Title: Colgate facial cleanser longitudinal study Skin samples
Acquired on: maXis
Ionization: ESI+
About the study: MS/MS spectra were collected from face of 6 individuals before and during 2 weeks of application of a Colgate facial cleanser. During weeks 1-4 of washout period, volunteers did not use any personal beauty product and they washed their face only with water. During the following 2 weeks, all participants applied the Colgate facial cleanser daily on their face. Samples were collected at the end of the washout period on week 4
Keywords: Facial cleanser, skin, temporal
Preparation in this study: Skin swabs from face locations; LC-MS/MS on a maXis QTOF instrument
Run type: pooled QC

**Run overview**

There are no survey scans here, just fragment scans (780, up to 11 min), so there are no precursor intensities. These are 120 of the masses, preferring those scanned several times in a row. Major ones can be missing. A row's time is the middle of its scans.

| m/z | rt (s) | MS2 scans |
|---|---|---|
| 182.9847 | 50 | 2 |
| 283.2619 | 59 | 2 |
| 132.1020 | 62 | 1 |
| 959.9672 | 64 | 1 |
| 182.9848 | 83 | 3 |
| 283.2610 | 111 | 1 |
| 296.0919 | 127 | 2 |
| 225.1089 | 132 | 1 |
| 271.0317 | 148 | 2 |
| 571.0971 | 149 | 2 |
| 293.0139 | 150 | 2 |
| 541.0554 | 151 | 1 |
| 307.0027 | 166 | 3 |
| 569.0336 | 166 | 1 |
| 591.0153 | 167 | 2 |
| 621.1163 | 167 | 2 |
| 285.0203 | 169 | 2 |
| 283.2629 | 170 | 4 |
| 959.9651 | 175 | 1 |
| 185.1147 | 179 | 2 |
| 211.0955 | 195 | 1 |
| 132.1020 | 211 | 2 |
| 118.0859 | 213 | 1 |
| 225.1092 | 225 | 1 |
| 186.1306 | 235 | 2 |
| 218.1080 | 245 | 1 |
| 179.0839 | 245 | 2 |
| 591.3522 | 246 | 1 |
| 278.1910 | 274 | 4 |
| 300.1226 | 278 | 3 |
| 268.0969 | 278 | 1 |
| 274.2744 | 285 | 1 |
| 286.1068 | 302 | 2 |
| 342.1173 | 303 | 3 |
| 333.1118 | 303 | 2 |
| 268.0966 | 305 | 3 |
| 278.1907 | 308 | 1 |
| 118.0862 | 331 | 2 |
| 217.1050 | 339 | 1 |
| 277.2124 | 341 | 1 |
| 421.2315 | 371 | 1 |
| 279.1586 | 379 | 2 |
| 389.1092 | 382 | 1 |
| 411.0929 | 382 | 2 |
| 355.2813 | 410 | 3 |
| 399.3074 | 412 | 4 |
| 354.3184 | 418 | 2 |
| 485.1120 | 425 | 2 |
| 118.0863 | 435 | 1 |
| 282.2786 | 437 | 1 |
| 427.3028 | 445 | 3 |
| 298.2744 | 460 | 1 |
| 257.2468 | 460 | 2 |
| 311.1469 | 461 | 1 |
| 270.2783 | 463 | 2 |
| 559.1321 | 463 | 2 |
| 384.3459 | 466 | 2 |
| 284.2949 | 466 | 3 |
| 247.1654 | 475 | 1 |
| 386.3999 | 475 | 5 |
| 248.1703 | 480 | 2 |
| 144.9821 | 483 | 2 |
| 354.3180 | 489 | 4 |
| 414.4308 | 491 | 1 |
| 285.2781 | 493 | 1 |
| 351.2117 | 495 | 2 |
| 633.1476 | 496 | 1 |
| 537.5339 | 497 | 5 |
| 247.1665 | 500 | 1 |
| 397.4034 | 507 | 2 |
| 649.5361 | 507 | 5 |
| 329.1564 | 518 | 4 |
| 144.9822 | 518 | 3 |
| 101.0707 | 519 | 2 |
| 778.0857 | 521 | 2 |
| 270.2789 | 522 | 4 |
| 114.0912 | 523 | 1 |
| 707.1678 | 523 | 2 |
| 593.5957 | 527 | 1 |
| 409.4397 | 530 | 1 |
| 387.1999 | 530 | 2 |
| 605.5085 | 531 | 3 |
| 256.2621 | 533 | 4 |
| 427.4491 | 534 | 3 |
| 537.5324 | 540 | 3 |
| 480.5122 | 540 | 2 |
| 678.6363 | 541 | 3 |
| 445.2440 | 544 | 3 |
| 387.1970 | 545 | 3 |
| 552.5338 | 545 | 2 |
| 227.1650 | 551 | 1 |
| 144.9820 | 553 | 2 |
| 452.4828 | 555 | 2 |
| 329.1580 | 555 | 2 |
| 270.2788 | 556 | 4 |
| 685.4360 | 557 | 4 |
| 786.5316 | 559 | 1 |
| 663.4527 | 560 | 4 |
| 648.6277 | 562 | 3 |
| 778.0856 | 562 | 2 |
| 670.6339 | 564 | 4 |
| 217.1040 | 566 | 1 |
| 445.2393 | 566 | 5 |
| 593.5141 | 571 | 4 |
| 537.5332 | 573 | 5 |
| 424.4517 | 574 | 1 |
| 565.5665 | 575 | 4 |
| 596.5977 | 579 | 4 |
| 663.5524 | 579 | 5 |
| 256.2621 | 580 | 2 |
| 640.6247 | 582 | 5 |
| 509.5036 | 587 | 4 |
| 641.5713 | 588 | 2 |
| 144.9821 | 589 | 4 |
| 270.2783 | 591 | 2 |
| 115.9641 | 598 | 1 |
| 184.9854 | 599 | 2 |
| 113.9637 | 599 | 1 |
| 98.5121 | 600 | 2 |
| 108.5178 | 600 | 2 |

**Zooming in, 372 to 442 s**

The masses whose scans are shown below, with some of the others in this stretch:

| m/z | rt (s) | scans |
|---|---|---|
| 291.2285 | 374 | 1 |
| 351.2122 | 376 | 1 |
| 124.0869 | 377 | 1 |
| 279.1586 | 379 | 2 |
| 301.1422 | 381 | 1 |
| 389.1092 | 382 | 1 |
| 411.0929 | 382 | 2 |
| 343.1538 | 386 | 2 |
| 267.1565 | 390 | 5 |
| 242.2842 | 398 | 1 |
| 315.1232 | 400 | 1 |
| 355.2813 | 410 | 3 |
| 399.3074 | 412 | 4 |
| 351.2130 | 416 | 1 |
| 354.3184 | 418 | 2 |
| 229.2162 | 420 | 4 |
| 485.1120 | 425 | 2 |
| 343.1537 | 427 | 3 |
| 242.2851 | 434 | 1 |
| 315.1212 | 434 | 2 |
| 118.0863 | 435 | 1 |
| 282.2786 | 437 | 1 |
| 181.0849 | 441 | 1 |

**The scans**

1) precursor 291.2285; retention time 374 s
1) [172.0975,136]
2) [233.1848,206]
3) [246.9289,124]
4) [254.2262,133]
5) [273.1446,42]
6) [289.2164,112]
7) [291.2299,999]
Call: Composition C17H32NaO2+; not identified further. This ion alone may not settle the call.

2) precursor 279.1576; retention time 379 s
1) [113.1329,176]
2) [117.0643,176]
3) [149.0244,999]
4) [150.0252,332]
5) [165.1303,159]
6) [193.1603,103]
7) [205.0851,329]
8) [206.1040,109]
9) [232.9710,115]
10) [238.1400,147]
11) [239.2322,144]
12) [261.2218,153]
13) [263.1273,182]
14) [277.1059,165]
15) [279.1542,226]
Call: Tentatively Dibutyl phthalate, CCCCOC(=O)c1ccccc1C(=O)OCCCC or a related isomer (C16H22O4, [M+H]+). Confidence 0.67. Likely class: Benzene and substituted derivatives.
Fragment ions: 263.1273 = C15H19O4+ (CH4 lost) | 205.0851 = C12H13O3+ (C4H10O lost) | 149.0244 = C8H5O3+ | 113.1329 = C8H17+
Candidates for C16H22O4 [M+H]+, with the chance of each: Dibutyl phthalate, CCCCOC(=O)c1ccccc1C(=O)OCCCC 0.44 | Butyl isobutyl phthalate, CCCCOC(=O)c1ccccc1C(=O)OCC(C)C 0.08 | something else 0.48

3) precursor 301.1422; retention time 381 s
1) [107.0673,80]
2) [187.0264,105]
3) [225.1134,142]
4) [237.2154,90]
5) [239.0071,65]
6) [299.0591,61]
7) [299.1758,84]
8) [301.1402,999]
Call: Elutes with scan 2, and together they fit one molecule, C16H22O4, as [M+H]+ there and [M+Na]+ here. That would make the ion C16H22NaO4+.

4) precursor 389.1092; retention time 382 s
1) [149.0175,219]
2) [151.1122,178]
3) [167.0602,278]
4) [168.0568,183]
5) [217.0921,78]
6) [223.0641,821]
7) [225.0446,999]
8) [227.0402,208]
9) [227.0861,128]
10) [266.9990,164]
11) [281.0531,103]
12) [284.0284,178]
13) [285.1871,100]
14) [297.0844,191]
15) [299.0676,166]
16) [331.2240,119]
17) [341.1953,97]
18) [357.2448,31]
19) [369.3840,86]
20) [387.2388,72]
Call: Reads as siloxane background ion. Confidence 0.71.

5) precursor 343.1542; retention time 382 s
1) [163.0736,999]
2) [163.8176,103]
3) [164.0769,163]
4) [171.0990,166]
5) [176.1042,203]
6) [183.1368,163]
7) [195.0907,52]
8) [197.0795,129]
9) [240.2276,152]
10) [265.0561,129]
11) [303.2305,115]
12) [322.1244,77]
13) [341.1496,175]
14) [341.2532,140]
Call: Ion formula probably C20H23O5+. Much of the strong signal is not assigned to this ion.

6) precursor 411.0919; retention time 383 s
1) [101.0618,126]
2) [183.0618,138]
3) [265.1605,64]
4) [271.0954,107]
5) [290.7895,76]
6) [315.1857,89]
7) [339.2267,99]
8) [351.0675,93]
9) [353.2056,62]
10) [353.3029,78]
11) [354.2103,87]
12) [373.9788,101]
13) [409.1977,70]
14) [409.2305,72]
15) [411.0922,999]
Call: Ion formula probably C20H15F3N2NaO3+. This ion alone may not settle the call.

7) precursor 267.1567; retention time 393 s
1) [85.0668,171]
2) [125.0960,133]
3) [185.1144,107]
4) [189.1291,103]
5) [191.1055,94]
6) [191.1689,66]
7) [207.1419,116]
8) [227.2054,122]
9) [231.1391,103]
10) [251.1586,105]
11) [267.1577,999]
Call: Ion formula probably C15H23O4+. Possibly formed in the source.

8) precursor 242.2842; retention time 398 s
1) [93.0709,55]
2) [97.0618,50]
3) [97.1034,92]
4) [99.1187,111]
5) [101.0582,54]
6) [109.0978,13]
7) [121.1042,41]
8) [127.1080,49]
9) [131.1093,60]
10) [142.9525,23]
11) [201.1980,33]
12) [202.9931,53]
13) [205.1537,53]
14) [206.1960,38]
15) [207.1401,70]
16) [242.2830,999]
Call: Ion formula probably C16H36N+.

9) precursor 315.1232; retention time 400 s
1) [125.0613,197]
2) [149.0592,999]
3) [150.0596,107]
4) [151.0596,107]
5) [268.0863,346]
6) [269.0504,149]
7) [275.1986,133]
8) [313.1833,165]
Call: Tentatively Diethylene glycol dibenzoate, O=C(OCCOCCOC(=O)c1ccccc1)c1ccccc1 (C18H18O5, [M+H]+). This scan alone may not settle the call. Confidence 0.57.
Fragment ions: 151.0596 = C5H11O5+ | 149.0592 = C9H9O2+
Candidates for C18H18O5 [M+H]+, with the chance of each: Diethylene glycol dibenzoate, O=C(OCCOCCOC(=O)c1ccccc1)c1ccccc1 0.57 | something else 0.43

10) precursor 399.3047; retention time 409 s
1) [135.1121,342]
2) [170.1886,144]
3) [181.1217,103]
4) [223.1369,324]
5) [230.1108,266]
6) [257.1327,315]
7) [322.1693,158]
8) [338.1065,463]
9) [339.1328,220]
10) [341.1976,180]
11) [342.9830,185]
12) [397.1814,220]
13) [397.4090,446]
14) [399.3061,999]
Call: Ion formula probably C21H44NaO5+. This ion alone may not settle the call. Much of the strong signal is not assigned to this ion.

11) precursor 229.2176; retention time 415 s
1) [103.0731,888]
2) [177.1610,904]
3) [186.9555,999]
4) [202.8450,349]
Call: Ion formula probably C14H29O2+. This scan alone may not settle the call. Much of the strong signal is not assigned to this ion.

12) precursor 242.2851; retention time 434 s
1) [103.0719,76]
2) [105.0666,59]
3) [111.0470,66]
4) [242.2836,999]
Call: Composition C16H36N+; not identified further. This scan alone may not settle the call.

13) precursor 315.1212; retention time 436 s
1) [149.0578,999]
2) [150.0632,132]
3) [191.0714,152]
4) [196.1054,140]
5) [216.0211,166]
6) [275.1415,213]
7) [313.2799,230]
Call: Composition C18H19O5+; not identified further. This scan alone may not settle the call. Much of the strong signal is not assigned to this ion.

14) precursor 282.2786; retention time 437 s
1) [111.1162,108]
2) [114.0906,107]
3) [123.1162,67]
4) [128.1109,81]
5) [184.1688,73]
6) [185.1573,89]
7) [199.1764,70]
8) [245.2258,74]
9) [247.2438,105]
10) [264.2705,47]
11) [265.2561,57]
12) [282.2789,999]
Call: Composition C18H36NO+; not identified further.

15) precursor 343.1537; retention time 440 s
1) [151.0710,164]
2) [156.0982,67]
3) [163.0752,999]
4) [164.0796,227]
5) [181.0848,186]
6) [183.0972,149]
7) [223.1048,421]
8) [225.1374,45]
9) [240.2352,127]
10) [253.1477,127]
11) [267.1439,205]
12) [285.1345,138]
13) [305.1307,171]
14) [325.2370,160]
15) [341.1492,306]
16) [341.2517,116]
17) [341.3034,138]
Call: Ion formula probably C20H23O5+. Much of the strong signal is not assigned to this ion.

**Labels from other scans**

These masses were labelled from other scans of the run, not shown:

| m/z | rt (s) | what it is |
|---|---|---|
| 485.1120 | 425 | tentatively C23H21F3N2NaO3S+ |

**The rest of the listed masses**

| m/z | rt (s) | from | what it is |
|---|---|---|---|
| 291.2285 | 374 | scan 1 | probably C17H32NaO2+ |
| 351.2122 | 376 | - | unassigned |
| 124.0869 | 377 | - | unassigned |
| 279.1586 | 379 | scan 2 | tentatively Dibutyl phthalate or an isomer, C16H22O4 [M+H]+, usually a lab contaminant |
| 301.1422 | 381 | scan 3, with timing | probably [M+Na]+ of the molecule that gives 279.1586 (tentatively Dibutyl phthalate or an isomer), usually a lab contaminant |
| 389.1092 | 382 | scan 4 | probably a siloxane background ion |
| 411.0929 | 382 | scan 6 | tentatively C20H15F3N2NaO3+ |
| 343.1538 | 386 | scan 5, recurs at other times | tentatively C20H23O5+ (the spectrum may be mixed) (perhaps background, or a peak's tail) |
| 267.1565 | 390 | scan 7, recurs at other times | tentatively C15H23O4+ (perhaps background, or a peak's tail) |
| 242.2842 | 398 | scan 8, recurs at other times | tentatively C16H36N+ (perhaps background, or a peak's tail) |
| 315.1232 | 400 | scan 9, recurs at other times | tentatively Diethylene glycol dibenzoate, C18H18O5 [M+H]+, usually a lab contaminant (perhaps background, or a peak's tail) |
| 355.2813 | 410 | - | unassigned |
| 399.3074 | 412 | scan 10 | tentatively C21H44NaO5+ (the spectrum may be mixed) |
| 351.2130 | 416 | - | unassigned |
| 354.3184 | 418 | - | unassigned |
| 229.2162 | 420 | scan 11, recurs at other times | tentatively C14H29O2+ (the spectrum may be mixed) (perhaps background, or a peak's tail) |
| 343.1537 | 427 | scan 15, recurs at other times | tentatively C20H23O5+ (the spectrum may be mixed) (perhaps background, or a peak's tail) |
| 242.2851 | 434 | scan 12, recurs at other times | probably C16H36N+ (perhaps background, or a peak's tail) |
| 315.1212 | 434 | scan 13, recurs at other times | probably C18H19O5+ (the spectrum may be mixed) (perhaps background, or a peak's tail) |
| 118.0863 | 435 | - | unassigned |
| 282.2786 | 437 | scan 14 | probably C18H36NO+ |
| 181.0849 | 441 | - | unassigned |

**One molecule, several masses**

- At 379 s, 2 masses probably come from one molecule, tentatively Dibutyl phthalate or an isomer (C16H22O4), usually a lab contaminant: 279.1586 [M+H]+ and 301.1422 [M+Na]+.